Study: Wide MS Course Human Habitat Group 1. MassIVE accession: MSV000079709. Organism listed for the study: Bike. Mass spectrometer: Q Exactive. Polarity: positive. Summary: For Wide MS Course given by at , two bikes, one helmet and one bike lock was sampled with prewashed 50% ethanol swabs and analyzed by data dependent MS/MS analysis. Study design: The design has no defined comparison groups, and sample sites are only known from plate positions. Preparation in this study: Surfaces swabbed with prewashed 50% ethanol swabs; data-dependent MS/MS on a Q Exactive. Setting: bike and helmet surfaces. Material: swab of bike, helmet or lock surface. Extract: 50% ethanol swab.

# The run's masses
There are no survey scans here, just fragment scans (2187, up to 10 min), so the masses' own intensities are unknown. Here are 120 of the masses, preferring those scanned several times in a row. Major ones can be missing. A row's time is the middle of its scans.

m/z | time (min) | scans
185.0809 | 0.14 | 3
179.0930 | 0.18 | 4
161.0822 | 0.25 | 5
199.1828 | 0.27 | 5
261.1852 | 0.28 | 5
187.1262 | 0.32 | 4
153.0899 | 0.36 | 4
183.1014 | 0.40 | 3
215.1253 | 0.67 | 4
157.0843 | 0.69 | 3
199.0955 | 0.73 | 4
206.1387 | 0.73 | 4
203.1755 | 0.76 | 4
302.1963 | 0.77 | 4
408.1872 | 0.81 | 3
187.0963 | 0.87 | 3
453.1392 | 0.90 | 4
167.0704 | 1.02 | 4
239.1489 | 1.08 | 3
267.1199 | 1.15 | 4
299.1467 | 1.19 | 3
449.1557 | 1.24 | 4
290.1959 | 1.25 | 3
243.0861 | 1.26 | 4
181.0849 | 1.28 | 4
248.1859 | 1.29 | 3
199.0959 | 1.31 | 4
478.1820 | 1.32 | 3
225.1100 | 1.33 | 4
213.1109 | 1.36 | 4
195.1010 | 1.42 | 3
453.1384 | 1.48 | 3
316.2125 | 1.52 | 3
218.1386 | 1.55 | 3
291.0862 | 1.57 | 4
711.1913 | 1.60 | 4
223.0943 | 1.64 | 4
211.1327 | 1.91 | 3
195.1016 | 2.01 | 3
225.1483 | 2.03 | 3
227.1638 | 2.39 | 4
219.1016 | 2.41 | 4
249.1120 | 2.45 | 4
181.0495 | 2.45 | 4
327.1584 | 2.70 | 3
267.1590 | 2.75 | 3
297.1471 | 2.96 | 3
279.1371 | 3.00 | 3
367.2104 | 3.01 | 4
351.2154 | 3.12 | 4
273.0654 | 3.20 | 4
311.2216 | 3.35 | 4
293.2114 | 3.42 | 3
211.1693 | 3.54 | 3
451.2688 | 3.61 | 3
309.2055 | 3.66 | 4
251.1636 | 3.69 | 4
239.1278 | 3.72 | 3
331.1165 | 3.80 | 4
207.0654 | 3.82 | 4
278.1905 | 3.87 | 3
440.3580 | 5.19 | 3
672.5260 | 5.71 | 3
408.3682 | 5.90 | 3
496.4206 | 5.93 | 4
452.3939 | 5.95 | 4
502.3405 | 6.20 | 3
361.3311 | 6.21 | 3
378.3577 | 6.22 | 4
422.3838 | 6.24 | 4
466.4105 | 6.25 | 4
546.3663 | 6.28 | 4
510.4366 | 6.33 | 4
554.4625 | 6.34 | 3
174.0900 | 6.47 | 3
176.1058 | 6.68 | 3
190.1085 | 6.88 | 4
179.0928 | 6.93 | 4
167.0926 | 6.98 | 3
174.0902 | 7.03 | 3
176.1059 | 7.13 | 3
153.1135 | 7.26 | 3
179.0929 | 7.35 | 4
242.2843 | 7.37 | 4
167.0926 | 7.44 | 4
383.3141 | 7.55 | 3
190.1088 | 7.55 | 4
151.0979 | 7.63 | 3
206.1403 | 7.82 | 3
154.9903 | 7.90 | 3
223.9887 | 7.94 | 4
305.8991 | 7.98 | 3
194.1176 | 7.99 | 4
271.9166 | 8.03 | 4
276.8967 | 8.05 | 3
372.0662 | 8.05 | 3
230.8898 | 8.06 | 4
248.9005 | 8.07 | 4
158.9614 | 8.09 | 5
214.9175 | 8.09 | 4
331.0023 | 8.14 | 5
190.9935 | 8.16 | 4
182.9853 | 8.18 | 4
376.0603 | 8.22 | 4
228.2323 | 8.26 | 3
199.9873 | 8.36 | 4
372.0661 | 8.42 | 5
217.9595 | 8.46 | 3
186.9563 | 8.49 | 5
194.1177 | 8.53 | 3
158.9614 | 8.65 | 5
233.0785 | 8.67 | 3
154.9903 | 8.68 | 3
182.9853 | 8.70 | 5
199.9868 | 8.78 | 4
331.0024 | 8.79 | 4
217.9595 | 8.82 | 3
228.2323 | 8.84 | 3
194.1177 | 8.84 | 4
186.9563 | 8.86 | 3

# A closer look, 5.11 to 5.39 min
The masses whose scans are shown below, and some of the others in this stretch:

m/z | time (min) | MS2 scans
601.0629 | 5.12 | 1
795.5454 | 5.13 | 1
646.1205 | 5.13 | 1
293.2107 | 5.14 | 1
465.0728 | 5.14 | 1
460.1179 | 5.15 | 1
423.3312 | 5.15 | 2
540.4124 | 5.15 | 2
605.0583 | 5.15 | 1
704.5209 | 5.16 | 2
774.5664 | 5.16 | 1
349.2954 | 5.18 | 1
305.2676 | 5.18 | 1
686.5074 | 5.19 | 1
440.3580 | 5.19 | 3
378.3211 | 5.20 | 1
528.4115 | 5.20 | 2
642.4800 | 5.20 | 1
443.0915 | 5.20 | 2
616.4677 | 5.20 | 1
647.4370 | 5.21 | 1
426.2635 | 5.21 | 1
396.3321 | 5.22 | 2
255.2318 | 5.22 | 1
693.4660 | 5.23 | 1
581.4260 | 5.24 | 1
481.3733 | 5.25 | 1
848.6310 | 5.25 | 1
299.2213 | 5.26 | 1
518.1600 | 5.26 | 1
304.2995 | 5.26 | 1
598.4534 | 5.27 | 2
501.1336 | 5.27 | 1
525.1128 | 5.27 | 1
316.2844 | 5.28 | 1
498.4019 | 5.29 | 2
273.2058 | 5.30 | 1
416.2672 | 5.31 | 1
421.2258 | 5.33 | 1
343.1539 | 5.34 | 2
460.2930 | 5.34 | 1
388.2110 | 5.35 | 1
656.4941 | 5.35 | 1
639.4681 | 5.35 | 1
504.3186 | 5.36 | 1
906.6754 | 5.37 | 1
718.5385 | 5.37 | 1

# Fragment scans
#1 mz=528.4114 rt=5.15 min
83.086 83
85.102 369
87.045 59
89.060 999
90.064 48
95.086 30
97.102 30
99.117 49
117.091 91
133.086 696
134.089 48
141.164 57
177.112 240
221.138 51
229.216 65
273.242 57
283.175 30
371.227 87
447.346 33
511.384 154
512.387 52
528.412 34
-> C26H58NO9+; most likely C26H54O9 as [M+NH4]+. No structure assigned.
Possible structures for C26H54O9 [M+NH4]+ (probability):
CCCCCCCCCCOCCOCCOCCOCCOCCOCCOCCOCCO (46%)
CC(C)CCCCCCCOCCOCCOCCOCCOCCOCCOCCOCCO (5%)
not listed (49%)

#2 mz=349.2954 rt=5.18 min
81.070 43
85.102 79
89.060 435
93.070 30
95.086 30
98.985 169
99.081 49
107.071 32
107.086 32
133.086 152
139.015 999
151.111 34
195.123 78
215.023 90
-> Best ion formula, uncertain: C19H41O5+. This scan alone may not settle the call. Much of the strong signal is not assigned to this ion.

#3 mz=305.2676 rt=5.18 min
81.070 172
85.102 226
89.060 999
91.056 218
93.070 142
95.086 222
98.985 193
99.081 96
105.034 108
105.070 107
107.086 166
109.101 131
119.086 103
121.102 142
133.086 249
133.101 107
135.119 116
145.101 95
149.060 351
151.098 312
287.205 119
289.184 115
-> C17H37O4+; most likely C17H36O4 as [M+H]+. No structure assigned. This scan alone may not settle the call.
Possible structures for C17H36O4 [M+H]+ (probability):
2-[2-(2-undecoxyethoxy)ethoxy]ethanol, CCCCCCCCCCCOCCOCCOCCO (38%)
not listed (62%)

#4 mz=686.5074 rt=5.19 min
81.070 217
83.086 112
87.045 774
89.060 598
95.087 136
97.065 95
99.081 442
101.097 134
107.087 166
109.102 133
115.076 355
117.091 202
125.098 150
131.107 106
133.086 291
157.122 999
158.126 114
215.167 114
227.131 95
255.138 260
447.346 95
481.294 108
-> Best ion formula, uncertain: C34H72NO12+. Another ion of the same compound would help confirm this.

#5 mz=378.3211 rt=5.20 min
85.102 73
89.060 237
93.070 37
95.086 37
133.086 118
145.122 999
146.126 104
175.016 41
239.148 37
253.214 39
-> Best ion formula, uncertain: C20H44NO5+.

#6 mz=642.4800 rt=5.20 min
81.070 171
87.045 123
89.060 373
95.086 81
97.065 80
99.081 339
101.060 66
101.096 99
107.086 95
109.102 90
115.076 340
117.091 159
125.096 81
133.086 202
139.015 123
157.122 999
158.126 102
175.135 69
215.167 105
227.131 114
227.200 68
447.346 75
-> By mass alone: 157.122 C9H17O2+, 133.086 C6H13O3+, 115.076 C6H11O2+, 99.081 C6H11O+, 89.060 C4H9O2+.

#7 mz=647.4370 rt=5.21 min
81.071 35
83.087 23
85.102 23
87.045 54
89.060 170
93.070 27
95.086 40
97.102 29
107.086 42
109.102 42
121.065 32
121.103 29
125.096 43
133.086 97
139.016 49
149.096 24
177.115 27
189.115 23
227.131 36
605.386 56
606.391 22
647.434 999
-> Best ion formula, uncertain: C34H63O11+. Another ion of the same compound would help confirm this.

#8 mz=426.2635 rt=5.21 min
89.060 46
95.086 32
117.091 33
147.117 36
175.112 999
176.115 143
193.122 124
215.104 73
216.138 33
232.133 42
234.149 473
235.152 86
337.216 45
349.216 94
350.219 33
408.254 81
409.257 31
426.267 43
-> C26H36NO4+ fits the precursor's mass; [M+H]+ of C26H35NO4. Structure not assigned.

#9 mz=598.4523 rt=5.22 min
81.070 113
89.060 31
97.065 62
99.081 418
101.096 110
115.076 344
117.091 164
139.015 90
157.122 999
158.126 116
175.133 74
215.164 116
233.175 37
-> C30H64NO10+; most likely C30H60O10 as [M+NH4]+. No structure assigned. Likely class: Organooxygen compounds.
Possible structures for C30H60O10 [M+NH4]+ (probability):
C=CCOCC(C)OCC(C)OCC(C)OCC(C)OCC(C)OCC(C)OCC(C)OCC(C)OCC(C)O (in silico) (16%)
C=CCOC(C)COC(C)COC(C)COC(C)COC(C)COC(C)COC(C)COC(C)COC(C)CO (in silico) (4%)
1,5,9,13,17,21,25,29,33,37-decaoxacyclotetracontane, C1COCCCOCCCOCCCOCCCOCCCOCCCOCCCOCCCOCCCOC1 (3%)
not listed (77%)

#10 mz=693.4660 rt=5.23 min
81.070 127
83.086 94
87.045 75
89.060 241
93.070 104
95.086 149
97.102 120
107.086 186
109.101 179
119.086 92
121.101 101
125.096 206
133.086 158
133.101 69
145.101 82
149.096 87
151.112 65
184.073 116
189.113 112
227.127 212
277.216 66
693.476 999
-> By mass alone: 133.086 C6H13O3+, 125.096 C8H13O+, 109.101 C8H13+, 107.086 C8H11+, 89.060 C4H9O2+.

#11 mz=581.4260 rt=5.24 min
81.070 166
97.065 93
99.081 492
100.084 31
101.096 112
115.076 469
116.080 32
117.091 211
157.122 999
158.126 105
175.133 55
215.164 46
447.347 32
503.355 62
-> Appears at about the same time as scan 9, and together they fit one molecule, C30H60O10, as [M+NH4]+ there and [M+H]+ here. That would make the ion C30H61O10+.
Possible structures for C30H60O10 [M+H]+ (probability):
C=CCOCC(C)OCC(C)OCC(C)OCC(C)OCC(C)OCC(C)OCC(C)OCC(C)OCC(C)O (in silico) (6%)
1,5,9,13,17,21,25,29,33,37-decaoxacyclotetracontane, C1COCCCOCCCOCCCOCCCOCCCOCCCOCCCOCCCOCCCOC1 (5%)
not listed (89%)

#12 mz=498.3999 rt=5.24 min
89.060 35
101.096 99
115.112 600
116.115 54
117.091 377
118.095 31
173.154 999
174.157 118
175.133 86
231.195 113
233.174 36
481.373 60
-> C25H56NO8+; most likely C25H52O8 as [M+NH4]+. No structure assigned. Likely class: Organooxygen compounds.

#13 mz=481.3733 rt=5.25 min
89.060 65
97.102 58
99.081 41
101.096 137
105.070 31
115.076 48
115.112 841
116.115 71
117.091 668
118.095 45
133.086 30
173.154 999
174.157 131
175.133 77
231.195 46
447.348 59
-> C25H53O8+; most likely C25H52O8 as [M+H]+. No structure assigned.
Possible structures for C25H52O8 [M+H]+ (probability):
CCCCOCC(C)OCC(C)OCC(C)OCC(C)OCC(C)OCC(C)OCC(C)O (15%)
CC(C)COC(C)COC(C)COC(C)COC(C)COC(C)COC(C)COC(C)CO (15%)
CCCCOC(C)COC(C)COC(C)COC(C)COC(C)COC(C)COC(C)CO (6%)
CCC(C)OCC(C)OCC(C)OCC(C)OCC(C)OCC(C)OCC(C)OCC(C)O (4%)
not listed (60%)

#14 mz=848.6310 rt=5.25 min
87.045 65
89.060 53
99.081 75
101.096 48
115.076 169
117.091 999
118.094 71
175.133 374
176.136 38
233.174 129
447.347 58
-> Likely CC(O)COC(C)COC(C)COC(C)COC(C)COC(C)COC(C)COC(C)COC(C)COC(C)COC(C)COC(C)COC(C)COC(C)CO (C42H86O15, [M+NH4]+). Likely class: Organooxygen compounds.
Possible structures for C42H86O15 [M+NH4]+ (probability):
CC(O)COC(C)COC(C)COC(C)COC(C)COC(C)COC(C)COC(C)COC(C)COC(C)COC(C)COC(C)COC(C)COC(C)CO (77%)
not listed (23%)

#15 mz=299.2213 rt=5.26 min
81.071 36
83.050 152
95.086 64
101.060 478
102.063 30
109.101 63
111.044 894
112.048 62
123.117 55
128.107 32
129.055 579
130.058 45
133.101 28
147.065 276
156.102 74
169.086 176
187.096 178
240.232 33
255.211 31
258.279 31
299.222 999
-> C17H31O4+; most likely C17H30O4 as [M+H]+. No structure assigned. Likely class: Fatty Acyls.
Possible structures for C17H30O4 [M+H]+ (probability):
C=CCOC(=O)CCCCC(=O)OCCCCCCCC (in silico) (11%)
not listed (89%)

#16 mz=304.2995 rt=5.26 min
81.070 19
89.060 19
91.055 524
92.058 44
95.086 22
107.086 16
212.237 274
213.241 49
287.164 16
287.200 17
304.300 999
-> Benzododecinium, CCCCCCCCCCCC[N+](C)(C)Cc1ccccc1 or a close isomer (C21H38N, [M]+).

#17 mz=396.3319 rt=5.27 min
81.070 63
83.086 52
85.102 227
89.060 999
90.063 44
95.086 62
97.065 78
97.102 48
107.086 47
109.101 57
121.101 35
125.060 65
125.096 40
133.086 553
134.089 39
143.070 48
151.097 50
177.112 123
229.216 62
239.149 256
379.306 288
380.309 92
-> C20H46NO6+; most likely C20H42O6 as [M+NH4]+. No structure assigned. Likely class: Organooxygen compounds.
Possible structures for C20H42O6 [M+NH4]+ (probability):
2-[2-[2-[2-(2-decoxyethoxy)ethoxy]ethoxy]ethoxy]ethanol, CCCCCCCCCCOCCOCCOCCOCCOCCO (52%)
CCCCC(C)CCCCOCCOCCOCCOCCOCCO (6%)
CCCCCCC(C)CCOCCOCCOCCOCCOCCO (5%)
CC(C)CCCCCCCOCCOCCOCCOCCOCCO (4%)
CCCCCC(C)CCCOCCOCCOCCOCCOCCO (4%)
not listed (29%)

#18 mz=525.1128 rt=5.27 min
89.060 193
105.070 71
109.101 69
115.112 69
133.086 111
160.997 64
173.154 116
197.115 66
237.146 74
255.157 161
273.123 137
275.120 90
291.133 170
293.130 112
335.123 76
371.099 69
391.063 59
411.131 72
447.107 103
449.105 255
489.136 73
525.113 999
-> Losses from the precursor: HCl to 489.136. By mass alone: 173.154 C10H21O2+, 133.086 C6H13O3+, 115.112 C7H15O+, 105.070 C8H9+, 89.060 C4H9O2+.

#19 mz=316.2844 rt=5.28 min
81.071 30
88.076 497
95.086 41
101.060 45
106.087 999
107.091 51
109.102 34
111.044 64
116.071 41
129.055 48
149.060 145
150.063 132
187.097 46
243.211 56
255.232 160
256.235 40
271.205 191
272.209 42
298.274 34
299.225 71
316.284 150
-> C18H38NO3+; most likely C18H37NO3 as [M+H]+. No structure assigned. Likely class: Fatty Acyls.

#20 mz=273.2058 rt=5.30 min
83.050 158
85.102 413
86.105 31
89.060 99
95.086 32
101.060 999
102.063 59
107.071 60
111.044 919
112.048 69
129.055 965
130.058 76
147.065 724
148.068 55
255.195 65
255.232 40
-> C15H29O4+; most likely C15H28O4 as [M+H]+. No structure assigned.

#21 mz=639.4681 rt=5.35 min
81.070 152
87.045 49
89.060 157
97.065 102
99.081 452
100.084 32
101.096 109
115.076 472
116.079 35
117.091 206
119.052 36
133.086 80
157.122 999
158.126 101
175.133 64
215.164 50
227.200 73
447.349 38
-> By mass alone: 157.122 C9H17O2+, 117.091 C6H13O2+, 115.076 C6H11O2+, 99.081 C6H11O+, 89.060 C4H9O2+. Ranked ion formulas (unconfirmed): C33H67O11+, score 0.79. The first would be C33H66O11 as [M+H]+.

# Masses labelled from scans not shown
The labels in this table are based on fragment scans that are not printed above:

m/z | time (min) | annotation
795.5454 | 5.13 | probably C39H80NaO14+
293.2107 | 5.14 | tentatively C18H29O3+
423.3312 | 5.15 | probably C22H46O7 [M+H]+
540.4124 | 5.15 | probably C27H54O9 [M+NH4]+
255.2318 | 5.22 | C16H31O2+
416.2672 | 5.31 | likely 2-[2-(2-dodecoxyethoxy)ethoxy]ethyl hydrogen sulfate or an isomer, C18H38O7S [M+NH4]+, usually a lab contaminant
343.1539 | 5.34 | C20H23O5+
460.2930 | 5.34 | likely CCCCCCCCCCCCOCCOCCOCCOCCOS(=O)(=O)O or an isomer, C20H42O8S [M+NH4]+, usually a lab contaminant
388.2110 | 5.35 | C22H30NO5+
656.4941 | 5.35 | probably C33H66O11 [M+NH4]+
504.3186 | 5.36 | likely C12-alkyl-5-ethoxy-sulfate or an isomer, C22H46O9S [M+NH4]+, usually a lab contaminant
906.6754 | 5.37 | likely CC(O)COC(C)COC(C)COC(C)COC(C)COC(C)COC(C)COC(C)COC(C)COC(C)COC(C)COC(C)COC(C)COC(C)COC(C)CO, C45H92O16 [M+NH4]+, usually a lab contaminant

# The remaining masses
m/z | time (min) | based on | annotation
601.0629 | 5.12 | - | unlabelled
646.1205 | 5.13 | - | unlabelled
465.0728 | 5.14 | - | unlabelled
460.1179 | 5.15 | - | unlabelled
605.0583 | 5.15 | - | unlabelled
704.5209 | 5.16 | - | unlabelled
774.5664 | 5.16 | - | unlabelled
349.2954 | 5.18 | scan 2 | tentatively C19H41O5+ (the spectrum may be mixed)
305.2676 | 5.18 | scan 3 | probably C17H36O4 [M+H]+
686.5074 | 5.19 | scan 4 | tentatively C34H72NO12+
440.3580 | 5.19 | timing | probably [M+NH4]+ of the molecule that gives 423.3312 (C22H46O7)
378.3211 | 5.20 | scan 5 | tentatively C20H44NO5+
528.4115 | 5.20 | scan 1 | probably C26H54O9 [M+NH4]+
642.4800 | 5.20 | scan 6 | unlabelled
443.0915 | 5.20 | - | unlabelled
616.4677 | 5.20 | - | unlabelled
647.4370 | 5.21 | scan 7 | tentatively C34H63O11+
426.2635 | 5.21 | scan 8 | probably C26H35NO4 [M+H]+
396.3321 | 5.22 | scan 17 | probably C20H42O6 [M+NH4]+
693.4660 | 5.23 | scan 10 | unlabelled
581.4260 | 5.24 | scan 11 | probably C30H60O10 [M+H]+
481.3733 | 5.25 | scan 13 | probably C25H52O8 [M+H]+
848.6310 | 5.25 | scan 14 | likely CC(O)COC(C)COC(C)COC(C)COC(C)COC(C)COC(C)COC(C)COC(C)COC(C)COC(C)COC(C)COC(C)COC(C)CO, C42H86O15 [M+NH4]+, usually a lab contaminant
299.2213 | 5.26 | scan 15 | probably C17H30O4 [M+H]+
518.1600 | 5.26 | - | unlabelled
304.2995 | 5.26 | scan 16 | Benzododecinium or an isomer, C21H38N [M]+, usually a lab contaminant
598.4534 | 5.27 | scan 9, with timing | probably [M+NH4]+ of the molecule that gives 581.4260 (C30H60O10)
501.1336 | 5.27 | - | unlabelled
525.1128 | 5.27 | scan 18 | unlabelled
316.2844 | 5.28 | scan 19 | probably C18H37NO3 [M+H]+
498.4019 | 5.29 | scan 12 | probably C25H52O8 [M+NH4]+
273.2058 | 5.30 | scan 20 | probably C15H28O4 [M+H]+
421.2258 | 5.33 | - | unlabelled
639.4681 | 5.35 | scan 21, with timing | probably [M+H]+ of the molecule that gives 656.4941 (C33H66O11)
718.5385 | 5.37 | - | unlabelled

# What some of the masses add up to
- At 5.15 min, 2 masses probably come from one molecule, C22H46O7: 423.3312 [M+H]+ and 440.3580 [M+NH4]+.
- At 5.24 min, 2 masses probably come from one molecule, C30H60O10: 581.4260 [M+H]+ and 598.4534 [M+NH4]+.
- At 5.35 min, 2 masses probably come from one molecule, C33H66O11: 656.4941 [M+NH4]+ and 639.4681 [M+H]+.